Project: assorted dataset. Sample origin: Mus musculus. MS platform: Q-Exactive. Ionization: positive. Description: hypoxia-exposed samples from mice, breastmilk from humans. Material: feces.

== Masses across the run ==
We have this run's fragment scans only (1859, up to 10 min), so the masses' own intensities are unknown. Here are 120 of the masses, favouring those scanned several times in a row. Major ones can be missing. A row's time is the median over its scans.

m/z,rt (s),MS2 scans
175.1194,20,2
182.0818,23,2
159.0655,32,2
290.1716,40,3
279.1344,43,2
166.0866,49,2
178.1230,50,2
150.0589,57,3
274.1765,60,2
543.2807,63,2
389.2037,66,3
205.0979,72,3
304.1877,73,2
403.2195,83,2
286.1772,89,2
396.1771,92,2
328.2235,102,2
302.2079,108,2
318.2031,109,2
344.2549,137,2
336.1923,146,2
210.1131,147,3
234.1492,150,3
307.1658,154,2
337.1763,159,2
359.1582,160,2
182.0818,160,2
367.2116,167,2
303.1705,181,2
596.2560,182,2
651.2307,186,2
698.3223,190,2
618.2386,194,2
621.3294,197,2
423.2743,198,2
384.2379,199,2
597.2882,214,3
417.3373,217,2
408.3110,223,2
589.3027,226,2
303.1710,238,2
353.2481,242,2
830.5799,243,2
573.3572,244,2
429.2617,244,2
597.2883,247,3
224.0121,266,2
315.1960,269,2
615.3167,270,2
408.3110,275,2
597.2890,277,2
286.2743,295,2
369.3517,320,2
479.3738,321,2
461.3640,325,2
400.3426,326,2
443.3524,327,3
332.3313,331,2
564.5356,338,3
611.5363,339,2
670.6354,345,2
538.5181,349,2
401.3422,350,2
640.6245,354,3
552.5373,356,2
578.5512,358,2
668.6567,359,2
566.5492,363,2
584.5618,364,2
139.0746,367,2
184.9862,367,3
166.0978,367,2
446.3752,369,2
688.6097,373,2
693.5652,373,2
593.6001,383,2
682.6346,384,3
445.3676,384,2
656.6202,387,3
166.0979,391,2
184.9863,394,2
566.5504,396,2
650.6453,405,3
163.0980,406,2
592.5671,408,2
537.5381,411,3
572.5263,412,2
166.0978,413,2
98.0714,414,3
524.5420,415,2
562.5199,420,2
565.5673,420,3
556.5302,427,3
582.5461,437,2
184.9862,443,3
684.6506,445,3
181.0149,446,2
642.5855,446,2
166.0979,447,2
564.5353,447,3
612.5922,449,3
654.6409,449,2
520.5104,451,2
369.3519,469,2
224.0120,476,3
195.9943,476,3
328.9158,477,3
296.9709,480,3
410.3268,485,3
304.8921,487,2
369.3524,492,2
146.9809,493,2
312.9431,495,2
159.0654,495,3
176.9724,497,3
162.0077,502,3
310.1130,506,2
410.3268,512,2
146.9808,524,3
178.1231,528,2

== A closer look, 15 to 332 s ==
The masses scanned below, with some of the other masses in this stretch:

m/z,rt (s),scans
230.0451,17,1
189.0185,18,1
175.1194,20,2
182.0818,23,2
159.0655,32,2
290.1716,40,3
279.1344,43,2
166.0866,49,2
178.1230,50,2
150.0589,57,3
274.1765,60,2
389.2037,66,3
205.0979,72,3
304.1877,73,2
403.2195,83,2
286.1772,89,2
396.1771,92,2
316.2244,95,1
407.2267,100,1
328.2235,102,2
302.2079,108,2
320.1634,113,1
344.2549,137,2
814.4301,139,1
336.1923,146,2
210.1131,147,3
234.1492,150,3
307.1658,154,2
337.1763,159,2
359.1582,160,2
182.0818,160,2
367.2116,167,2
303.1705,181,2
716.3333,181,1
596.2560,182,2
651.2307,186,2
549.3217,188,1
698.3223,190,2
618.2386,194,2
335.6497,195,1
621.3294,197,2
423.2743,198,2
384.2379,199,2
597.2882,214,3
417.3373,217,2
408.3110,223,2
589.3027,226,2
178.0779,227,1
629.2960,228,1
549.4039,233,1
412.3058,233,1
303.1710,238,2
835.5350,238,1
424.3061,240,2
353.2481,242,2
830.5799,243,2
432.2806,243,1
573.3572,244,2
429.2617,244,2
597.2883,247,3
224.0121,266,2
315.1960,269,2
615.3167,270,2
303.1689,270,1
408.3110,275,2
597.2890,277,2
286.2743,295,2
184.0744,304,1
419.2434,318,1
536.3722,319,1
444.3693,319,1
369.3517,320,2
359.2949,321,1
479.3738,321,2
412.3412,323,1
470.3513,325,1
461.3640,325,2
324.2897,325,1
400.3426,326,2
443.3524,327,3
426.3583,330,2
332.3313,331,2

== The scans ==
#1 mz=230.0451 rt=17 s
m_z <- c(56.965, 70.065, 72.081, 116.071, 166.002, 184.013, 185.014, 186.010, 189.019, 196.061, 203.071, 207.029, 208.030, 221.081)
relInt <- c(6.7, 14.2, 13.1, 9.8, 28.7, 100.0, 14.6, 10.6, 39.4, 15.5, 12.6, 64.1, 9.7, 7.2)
No annotation.

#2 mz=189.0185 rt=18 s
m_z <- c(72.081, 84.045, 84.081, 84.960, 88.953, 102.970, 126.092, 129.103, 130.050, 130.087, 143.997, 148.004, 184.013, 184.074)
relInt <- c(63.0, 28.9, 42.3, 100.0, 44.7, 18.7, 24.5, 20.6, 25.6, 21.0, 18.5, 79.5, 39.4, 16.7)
Probably not a sample metabolite as such: calcium adduct ion, CaC4H9N2O4+.

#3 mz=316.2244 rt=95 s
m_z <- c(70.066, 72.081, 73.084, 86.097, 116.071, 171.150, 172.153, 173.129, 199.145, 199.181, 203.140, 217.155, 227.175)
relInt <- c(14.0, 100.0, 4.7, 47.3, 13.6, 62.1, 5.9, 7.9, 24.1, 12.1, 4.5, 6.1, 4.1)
[M+H]+ of C15H29N3O4; probably CC(C)C(N)C(=O)NC(C(=O)NC(C(=O)O)C(C)C)C(C)C or a near isomer. Class: Polypeptides.
Peak formulas, by exact mass: 227.175 C12H23N2O2+; 217.155 C10H21N2O3+; 203.140 C9H19N2O3+; 199.181 C11H23N2O+; 199.145 C10H19N2O2+; 173.129 C8H17N2O2+; 171.150 C9H19N2O+; 116.071 C5H10NO2+; 86.097 C5H12N+; 72.081 C4H10N+; 70.066 C4H8N+

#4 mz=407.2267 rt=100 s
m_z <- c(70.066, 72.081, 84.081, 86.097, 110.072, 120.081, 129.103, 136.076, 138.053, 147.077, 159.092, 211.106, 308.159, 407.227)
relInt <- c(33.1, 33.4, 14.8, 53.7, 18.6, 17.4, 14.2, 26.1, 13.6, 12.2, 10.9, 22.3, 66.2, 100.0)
Likely formula C18H32N4O5 ([M+Na]+, ion C18H32N4NaO5+). Class: Polypeptides. This ion alone may not settle the call.
Peak formulas, by exact mass: 407.227 C18H32N4NaO5+ precursor; 308.159 C13H23N3NaO4+; 211.106 C8H16N2NaO3+; 159.092 C10H11N2+; 147.077 C5H11N2O3+; 138.053 C5H9NNaO2+; 136.076 C8H10NO+; 129.103 C6H13N2O+; 120.081 C8H10N+; 110.072 C5H8N3+; 86.097 C5H12N+; 84.081 C5H10N+; 72.081 C4H10N+; 70.066 C4H8N+

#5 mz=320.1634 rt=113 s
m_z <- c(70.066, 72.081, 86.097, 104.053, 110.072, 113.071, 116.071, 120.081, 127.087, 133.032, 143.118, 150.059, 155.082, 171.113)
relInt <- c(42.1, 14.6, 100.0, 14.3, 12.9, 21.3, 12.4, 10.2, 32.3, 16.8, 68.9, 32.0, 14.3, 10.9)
Tentative composition C16H22N3O4+.
Peak formulas, by exact mass: 171.113 C8H15N2O2+; 155.082 C7H11N2O2+; 143.118 C7H15N2O+; 127.087 C6H11N2O+; 120.081 C8H10N+; 116.071 C5H10NO2+; 113.071 C5H9N2O+; 110.072 C5H8N3+; 86.097 C5H12N+; 72.081 C4H10N+; 70.066 C4H8N+
Possible structures for C16H21N3O4 [M+H]+ (probability): Pro-Gly-Phe, O=C(CNC(=O)C1CCCN1)NC(Cc1ccccc1)C(=O)O (0.13); Phe-Pro-Gly, NC(Cc1ccccc1)C(=O)N1CCCC1C(=O)NCC(=O)O (0.08); Gly-Pro-Phe, NCC(=O)N1CCCC1C(=O)NC(Cc1ccccc1)C(=O)O (0.06); not listed (0.73)

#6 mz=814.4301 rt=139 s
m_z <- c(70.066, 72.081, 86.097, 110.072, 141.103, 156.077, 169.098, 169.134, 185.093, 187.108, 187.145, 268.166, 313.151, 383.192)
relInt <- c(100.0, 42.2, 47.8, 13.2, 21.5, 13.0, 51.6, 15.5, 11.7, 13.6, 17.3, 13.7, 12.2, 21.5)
Low-mass fragments fit 169.134 C9H17N2O+, 169.098 C8H13N2O2+, 156.077 C6H10N3O2+, 141.103 C7H13N2O+, 110.072 C5H8N3+, 86.097 C5H12N+, 72.081 C4H10N+, 70.066 C4H8N+. Commonly read as 86.097 (leucine or isoleucine immonium), 70.066 (proline immonium), though other structures fit.

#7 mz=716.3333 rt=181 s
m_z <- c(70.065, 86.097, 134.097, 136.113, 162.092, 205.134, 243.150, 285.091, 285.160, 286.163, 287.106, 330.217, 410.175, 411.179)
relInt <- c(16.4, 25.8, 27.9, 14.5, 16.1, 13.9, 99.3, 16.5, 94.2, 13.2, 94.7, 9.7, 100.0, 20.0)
Tentative composition C35H50N5O9S+. This ion alone may not settle the call.
Peak formulas, by exact mass: 410.175 C19H28N3O5S+; 330.217 C19H28N3O2+; 243.150 C15H19N2O+; 205.134 C12H17N2O+; 162.092 C10H12NO+; 136.113 C9H14N+; 134.097 C9H12N+; 86.097 C5H12N+; 70.065 C4H8N+

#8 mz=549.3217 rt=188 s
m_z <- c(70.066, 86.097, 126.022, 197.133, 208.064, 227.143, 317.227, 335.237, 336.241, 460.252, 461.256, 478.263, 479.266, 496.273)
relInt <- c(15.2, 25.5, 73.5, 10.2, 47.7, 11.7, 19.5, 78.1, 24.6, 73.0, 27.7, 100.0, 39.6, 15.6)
Likely formula C26H45NO8S ([M+NH4]+, ion C26H49N2O8S+). Class: Steroids and steroid derivatives. This scan alone may not settle the call.
Peak formulas, by exact mass: 496.273 C26H42NO6S+; 478.263 C26H40NO5S+; 460.252 C26H38NO4S+; 317.227 C16H33N2O2S+; 227.143 C16H19O+; 208.064 C7H14NO4S+; 197.133 C15H17+; 126.022 C2H8NO3S+; 86.097 C5H12N+; 70.066 C4H8N+

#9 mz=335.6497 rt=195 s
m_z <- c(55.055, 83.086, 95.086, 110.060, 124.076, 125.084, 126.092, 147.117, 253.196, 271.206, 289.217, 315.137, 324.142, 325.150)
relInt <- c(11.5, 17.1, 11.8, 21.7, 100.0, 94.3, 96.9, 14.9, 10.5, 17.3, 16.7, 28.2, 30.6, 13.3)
Low-mass fragments fit 126.092 C7H12NO+, 124.076 C7H10NO+, 110.060 C6H8NO+, 95.086 C7H11+, 83.086 C6H11+, 55.055 C4H7+.

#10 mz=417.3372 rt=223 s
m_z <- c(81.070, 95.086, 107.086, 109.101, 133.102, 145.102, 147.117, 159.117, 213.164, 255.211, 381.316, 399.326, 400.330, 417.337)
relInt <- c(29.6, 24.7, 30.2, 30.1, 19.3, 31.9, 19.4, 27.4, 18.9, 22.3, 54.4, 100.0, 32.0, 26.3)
Likely formula C27H48O5 ([M+H-2H2O]+, ion C27H45O3+). Class: Steroids and steroid derivatives.
Peak formulas, by exact mass: 417.337 C27H45O3+ precursor; 399.326 C27H43O2+; 381.316 C27H41O+; 255.211 C19H27+; 213.164 C16H21+; 159.117 C12H15+; 147.117 C11H15+; 145.102 C11H13+; 133.102 C10H13+; 109.101 C8H13+; 107.086 C8H11+; 95.086 C7H11+; 81.070 C6H9+
Possible structures for C27H48O5 [M+H-2H2O]+ (probability): CC(CO)CC(O)CC(C)C1CCC2C3C(O)CC4CC(O)CCC4(C)C3CC(O)C12C (0.06); Latimerol, CC(CCCC(CO)CO)C1CCC2C3C(O)CC4CC(O)CCC4(C)C3CC(O)C12C (0.05); 5beta-Bufol, CC(CCCC(C)(O)CO)C1CCC2C3C(O)CC4CC(O)CCC4(C)C3CC(O)C12C (0.04); not listed (0.85)

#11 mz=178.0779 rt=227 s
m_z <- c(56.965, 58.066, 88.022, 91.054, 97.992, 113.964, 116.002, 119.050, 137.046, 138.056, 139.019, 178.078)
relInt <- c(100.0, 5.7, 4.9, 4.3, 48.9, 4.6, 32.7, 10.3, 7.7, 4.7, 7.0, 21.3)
Unknown.

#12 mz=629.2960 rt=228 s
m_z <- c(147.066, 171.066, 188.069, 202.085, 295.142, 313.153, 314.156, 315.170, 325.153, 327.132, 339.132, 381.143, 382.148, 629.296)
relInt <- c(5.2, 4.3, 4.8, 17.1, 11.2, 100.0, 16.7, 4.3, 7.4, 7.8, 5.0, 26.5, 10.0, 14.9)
Likely formula C33H42N4O7 ([M+Na]+, ion C33H42N4NaO7+). Class: Tetrapyrroles and derivatives.
Peak formulas, by exact mass: 629.296 C33H42N4NaO7+ precursor; 313.153 C16H22N2NaO3+; 295.142 C16H20N2NaO2+; 202.085 C10H13NNaO2+; 188.069 C9H11NNaO2+; 171.066 C8H11O4+

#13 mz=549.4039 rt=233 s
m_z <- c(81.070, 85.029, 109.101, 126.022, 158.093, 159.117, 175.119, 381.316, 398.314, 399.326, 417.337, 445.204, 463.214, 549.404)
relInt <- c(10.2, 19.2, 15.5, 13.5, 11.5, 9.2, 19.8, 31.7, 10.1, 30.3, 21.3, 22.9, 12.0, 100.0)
Low-mass fragments fit 159.117 C12H15+, 158.093 C6H12N3O2+, 109.101 C8H13+, 85.029 C4H5O2+, 81.070 C6H9+.

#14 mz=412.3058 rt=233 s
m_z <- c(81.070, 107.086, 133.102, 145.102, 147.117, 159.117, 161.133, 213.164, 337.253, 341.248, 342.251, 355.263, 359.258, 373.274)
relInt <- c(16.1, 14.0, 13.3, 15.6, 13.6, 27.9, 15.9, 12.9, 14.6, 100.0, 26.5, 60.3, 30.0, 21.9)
Likely formula C23H38O5 ([M+NH4]+, ion C23H42NO5+). Class: Steroids and steroid derivatives.
Peak formulas, by exact mass: 359.258 C23H35O3+; 341.248 C23H33O2+; 213.164 C16H21+; 161.133 C12H17+; 159.117 C12H15+; 147.117 C11H15+; 145.102 C11H13+; 133.102 C10H13+; 107.086 C8H11+; 81.070 C6H9+
Possible structures for C23H38O5 [M+NH4]+ (probability): Noravicholic acid, CC(CC(=O)O)C1C(O)CC2C3C(O)CC4CC(O)CCC4(C)C3CCC21C (0.18); Norcholic acid, CC(CC(=O)O)C1CCC2C3C(O)CC4CC(O)CCC4(C)C3CC(O)C12C (0.08); CC(CCC(=O)O)C1CCC2C1C(O)CC1C2C(O)CC2CC(O)CCC21C (0.06); not listed (0.68)

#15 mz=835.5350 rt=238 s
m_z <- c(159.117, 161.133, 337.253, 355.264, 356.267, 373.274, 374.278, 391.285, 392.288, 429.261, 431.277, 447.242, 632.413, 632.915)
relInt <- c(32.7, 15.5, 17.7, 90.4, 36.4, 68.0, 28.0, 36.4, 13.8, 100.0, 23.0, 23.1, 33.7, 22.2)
Tentative composition C48H76NaO10+. Class: Steroids and steroid derivatives.
Peak formulas, by exact mass: 431.277 C24H40NaO5+; 429.261 C24H38NaO5+; 391.285 C24H39O4+; 373.274 C24H37O3+; 355.264 C24H35O2+; 337.253 C24H33O+; 161.133 C12H17+; 159.117 C12H15+

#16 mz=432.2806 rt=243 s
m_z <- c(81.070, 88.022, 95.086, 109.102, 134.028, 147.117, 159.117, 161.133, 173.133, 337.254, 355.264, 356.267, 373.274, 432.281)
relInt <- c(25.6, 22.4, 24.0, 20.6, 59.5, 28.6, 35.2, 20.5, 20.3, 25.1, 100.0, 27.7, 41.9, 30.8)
Tentative composition C18H42NO10+. This spectrum alone may not be enough to confirm it.
Peak formulas, by exact mass: 432.281 C18H42NO10+ precursor; 173.133 C13H17+; 161.133 C12H17+; 159.117 C12H15+; 147.117 C11H15+; 109.102 C8H13+; 95.086 C7H11+; 81.070 C6H9+
Possible structures for C18H38O10 [M+NH4]+ (probability): Nonaethylene glycol, OCCOCCOCCOCCOCCOCCOCCOCCOCCO (0.35); not listed (0.65)

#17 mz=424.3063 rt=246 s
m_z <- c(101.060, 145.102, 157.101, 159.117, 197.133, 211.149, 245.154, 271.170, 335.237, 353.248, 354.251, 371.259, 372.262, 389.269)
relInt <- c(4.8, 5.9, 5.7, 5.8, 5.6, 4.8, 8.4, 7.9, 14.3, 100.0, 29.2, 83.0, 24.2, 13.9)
[M+NH4]+ of C24H38O5; probably 3-Dehydrocholic acid, CC(CCC(=O)O)C1CCC2C3C(O)CC4CC(=O)CCC4(C)C3CC(O)C12C or a near isomer.
Peak formulas, by exact mass: 389.269 C24H37O4+; 371.259 C24H35O3+; 353.248 C24H33O2+; 335.237 C24H31O+; 211.149 C16H19+; 197.133 C15H17+; 159.117 C12H15+; 157.101 C12H13+; 145.102 C11H13+; 101.060 C5H9O2+
Possible structures for C24H38O5 [M+NH4]+ (probability): 3-Dehydrocholic acid, CC(CCC(=O)O)C1CCC2C3C(O)CC4CC(=O)CCC4(C)C3CC(O)C12C (0.38); not listed (0.62)

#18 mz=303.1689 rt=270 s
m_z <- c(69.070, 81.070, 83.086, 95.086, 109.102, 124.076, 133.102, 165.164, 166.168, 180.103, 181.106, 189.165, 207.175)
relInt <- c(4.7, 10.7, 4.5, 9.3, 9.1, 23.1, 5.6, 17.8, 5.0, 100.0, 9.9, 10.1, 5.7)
Low-mass fragments fit 165.164 C12H21+, 133.102 C10H13+, 124.076 C7H10NO+, 109.102 C8H13+, 95.086 C7H11+, 81.070 C6H9+.

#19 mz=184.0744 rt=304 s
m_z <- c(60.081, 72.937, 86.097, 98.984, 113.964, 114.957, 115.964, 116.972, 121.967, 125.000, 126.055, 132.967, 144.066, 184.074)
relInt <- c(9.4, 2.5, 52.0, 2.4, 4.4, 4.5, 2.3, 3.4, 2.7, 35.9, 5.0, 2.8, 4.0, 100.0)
[M]+ of C5H15NO4P; best candidate, uncertain: Phosphocholine, C[N+](C)(C)CCOP(=O)([O-])O. This scan alone may not settle the call.
Peak formulas, by exact mass: 184.074 C5H15NO4P+ precursor; 125.000 C2H6O4P+; 98.984 H4O4P+; 86.097 C5H12N+; 60.081 C3H10N+
Possible structures for C5H14NO4P [M]+ (probability): Phosphocholine, C[N+](C)(C)CCOP(=O)([O-])O (0.58); not listed (0.42)

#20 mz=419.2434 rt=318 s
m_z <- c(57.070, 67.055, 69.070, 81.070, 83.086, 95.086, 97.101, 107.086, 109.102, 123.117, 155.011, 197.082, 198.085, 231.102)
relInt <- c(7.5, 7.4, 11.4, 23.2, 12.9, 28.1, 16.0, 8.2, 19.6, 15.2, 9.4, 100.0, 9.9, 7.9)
Composition C24H35O6+; not identified further. Class: Prenol lipids.
Peak formulas, by exact mass: 231.102 C14H15O3+; 197.082 C10H13O4+; 123.117 C9H15+; 109.102 C8H13+; 107.086 C8H11+; 97.101 C7H13+; 95.086 C7H11+; 83.086 C6H11+; 81.070 C6H9+; 69.070 C5H9+; 67.055 C5H7+; 57.070 C4H9+

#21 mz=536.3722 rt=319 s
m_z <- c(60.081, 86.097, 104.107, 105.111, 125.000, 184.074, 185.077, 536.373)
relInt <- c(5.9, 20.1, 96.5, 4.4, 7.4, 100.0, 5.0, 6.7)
Fragments are those of a lysophosphatidylcholine. Mass fits LPC 19:1, C27H54NO7P, as [M+H]+.
Peak formulas, by exact mass: 536.373 C27H55NO7P+ precursor; 184.074 C5H15NO4P+; 125.000 C2H6O4P+; 104.107 C5H14NO+; 86.097 C5H12N+; 60.081 C3H10N+

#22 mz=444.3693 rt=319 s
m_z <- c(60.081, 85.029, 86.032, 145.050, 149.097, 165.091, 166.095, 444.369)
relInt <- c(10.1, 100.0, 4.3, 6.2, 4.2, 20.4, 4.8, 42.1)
Lipid: CAR 18:0;O (C25H49NO5, [M+H]+).
Peak formulas, by exact mass: 444.369 C25H50NO5+ precursor; 165.091 C10H13O2+; 149.097 C10H13O+; 145.050 C6H9O4+; 85.029 C4H5O2+; 60.081 C3H10N+

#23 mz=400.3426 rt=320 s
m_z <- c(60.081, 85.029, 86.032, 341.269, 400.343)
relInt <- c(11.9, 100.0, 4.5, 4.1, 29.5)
Composition C23H46NO4+; not identified further.
Peak formulas, by exact mass: 400.343 C23H46NO4+ precursor; 341.269 C20H37O4+; 85.029 C4H5O2+; 60.081 C3H10N+

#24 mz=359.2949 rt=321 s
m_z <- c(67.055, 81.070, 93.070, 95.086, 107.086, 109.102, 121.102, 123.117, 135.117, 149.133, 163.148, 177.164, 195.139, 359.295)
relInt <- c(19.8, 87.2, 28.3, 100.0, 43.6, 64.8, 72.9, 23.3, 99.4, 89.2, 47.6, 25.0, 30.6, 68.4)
[M+H-H2O]+, C24H40O3, CC(CCC(=O)O)C1CCC2C3CCC4CC(O)CCC4(C)C3CCC12C, Lithocholic acid [level 2].
Peak formulas, by exact mass: 359.295 C24H39O2+ precursor; 195.139 C12H19O2+; 177.164 C13H21+; 163.148 C12H19+; 149.133 C11H17+; 135.117 C10H15+; 123.117 C9H15+; 121.102 C9H13+; 109.102 C8H13+; 107.086 C8H11+; 95.086 C7H11+; 93.070 C7H9+; 81.070 C6H9+; 67.055 C5H7+

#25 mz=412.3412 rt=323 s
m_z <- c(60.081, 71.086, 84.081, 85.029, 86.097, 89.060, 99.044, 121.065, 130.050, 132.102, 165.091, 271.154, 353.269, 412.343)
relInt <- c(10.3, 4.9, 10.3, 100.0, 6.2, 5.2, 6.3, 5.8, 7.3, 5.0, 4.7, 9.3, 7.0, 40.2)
Fragments are those of a acylcarnitine. Mass fits CAR 17:1, C24H45NO4, as [M+H]+.
Peak formulas, by exact mass: 412.343 C24H46NO4+ precursor; 353.269 C21H37O4+; 165.091 C10H13O2+; 132.102 C6H14NO2+; 130.050 C5H8NO3+; 121.065 C8H9O+; 99.044 C5H7O2+; 86.097 C5H12N+; 85.029 C4H5O2+; 84.081 C5H10N+; 71.086 C5H11+; 60.081 C3H10N+

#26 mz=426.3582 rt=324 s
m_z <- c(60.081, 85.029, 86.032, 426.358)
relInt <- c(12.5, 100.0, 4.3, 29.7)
Composition C25H48NO4+; not identified further. Class: Fatty Acyls.
Peak formulas, by exact mass: 426.358 C25H48NO4+ precursor; 85.029 C4H5O2+; 60.081 C3H10N+

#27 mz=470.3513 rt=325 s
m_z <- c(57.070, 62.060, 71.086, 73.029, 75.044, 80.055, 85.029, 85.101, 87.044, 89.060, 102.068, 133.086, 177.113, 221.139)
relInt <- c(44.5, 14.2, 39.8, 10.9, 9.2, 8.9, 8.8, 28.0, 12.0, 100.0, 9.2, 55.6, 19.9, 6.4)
Low-mass fragments fit 133.086 C6H13O3+, 89.060 C4H9O2+, 87.044 C4H7O2+, 85.101 C6H13+, 85.029 C4H5O2+, 75.044 C3H7O2+, 73.029 C3H5O2+, 71.086 C5H11+, 62.060 C2H8NO+, 57.070 C4H9+. Commonly read as 133.086 (polyethylene glycol unit), 89.060 (polyethylene glycol unit), though other structures fit.

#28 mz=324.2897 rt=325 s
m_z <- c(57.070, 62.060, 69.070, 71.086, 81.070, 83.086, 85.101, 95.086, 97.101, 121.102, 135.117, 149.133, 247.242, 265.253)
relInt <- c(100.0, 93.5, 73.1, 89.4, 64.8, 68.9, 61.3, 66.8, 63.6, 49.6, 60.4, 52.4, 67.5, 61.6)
Level 3: NAE 18:2 | C20H37NO2 | [M+H]+. Double-bond position and branching are not determined.
Peak formulas, by exact mass: 265.253 C18H33O+; 247.242 C18H31+; 149.133 C11H17+; 135.117 C10H15+; 121.102 C9H13+; 97.101 C7H13+; 95.086 C7H11+; 85.101 C6H13+; 83.086 C6H11+; 81.070 C6H9+; 71.086 C5H11+; 69.070 C5H9+; 62.060 C2H8NO+; 57.070 C4H9+

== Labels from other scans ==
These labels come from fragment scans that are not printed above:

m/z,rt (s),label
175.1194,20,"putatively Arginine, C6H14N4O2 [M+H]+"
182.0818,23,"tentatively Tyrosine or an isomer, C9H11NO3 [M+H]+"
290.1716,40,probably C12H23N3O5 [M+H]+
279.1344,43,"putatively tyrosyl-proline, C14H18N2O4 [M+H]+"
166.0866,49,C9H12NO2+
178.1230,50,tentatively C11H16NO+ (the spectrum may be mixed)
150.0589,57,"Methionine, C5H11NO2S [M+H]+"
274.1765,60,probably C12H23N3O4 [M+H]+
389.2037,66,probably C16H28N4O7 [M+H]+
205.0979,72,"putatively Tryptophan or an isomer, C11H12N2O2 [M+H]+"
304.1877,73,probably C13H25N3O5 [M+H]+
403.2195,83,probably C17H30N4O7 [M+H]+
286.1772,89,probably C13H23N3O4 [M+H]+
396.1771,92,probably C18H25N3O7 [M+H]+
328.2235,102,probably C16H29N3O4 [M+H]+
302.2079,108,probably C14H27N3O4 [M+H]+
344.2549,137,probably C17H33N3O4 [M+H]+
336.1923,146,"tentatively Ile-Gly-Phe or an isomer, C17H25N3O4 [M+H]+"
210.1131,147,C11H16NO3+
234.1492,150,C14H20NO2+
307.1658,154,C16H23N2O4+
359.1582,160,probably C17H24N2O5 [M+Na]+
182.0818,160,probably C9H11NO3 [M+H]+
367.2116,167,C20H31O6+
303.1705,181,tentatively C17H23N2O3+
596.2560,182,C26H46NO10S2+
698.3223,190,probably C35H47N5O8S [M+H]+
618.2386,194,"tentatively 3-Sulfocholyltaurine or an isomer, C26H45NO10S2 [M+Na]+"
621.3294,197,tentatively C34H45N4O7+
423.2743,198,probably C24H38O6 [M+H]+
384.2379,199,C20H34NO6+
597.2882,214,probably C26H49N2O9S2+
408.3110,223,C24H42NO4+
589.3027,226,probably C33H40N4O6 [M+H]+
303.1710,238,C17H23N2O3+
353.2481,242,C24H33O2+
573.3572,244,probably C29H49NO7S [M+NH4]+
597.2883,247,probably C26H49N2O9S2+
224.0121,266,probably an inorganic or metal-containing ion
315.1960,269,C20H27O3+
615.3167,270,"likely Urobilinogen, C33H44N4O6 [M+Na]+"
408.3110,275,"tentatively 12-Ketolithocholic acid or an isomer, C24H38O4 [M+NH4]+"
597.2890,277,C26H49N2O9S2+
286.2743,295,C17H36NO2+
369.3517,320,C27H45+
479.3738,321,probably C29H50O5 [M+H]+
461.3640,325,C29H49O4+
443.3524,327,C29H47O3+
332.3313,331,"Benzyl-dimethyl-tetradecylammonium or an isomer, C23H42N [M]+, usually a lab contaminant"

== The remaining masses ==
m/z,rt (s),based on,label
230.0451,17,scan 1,not assigned
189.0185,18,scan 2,probably a calcium adduct ion
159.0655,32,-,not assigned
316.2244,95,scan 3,"likely CC(C)C(N)C(=O)NC(C(=O)NC(C(=O)O)C(C)C)C(C)C or an isomer, C15H29N3O4 [M+H]+"
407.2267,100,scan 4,probably C18H32N4O5 [M+Na]+
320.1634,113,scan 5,tentatively C16H22N3O4+
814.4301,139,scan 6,not assigned
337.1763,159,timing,probably [M+H]+ of the molecule that gives 359.1582 (C17H24N2O5)
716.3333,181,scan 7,tentatively C35H50N5O9S+
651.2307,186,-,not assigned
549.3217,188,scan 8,probably C26H45NO8S [M+NH4]+
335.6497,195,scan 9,not assigned
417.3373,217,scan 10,probably C27H48O5 [M+H-2H2O]+
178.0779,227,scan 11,not assigned
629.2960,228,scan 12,probably C33H42N4O7 [M+Na]+
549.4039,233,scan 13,not assigned
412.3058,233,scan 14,probably C23H38O5 [M+NH4]+
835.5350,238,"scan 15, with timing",probably [2M+Na]+ of the molecule that gives 424.3061 (likely 3-Dehydrocholic acid or an isomer)
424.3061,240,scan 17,"likely 3-Dehydrocholic acid or an isomer, C24H38O5 [M+NH4]+"
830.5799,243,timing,probably [2M+NH4]+ of the molecule that gives 424.3061 (likely 3-Dehydrocholic acid or an isomer)
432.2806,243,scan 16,tentatively C18H42NO10+
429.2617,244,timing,probably [M+Na]+ of the molecule that gives 424.3061 (likely 3-Dehydrocholic acid or an isomer)
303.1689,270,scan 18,not assigned
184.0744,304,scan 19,"tentatively Phosphocholine, C5H15NO4P [M]+"
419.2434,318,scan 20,C24H35O6+
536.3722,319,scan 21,"LPC 19:1, C27H54NO7P [M+H]+"
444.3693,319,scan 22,"CAR 18:0;O, C25H49NO5 [M+H]+"
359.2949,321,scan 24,"putatively Lithocholic acid, C24H40O3 [M+H-H2O]+"
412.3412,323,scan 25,"CAR 17:1, C24H45NO4 [M+H]+"
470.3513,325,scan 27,not assigned
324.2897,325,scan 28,"NAE 18:2, C20H37NO2 [M+H]+"
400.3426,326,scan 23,C23H46NO4+
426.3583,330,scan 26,C25H48NO4+

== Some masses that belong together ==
- At 160 s, 2 masses probably come from one molecule, C17H24N2O5: 359.1582 [M+Na]+ and 337.1763 [M+H]+.
- At 240 s, 4 masses probably come from one molecule, likely 3-Dehydrocholic acid or an isomer (C24H38O5): 424.3061 [M+NH4]+, 429.2617 [M+Na]+, 835.5350 [2M+Na]+ and 830.5799 [2M+NH4]+.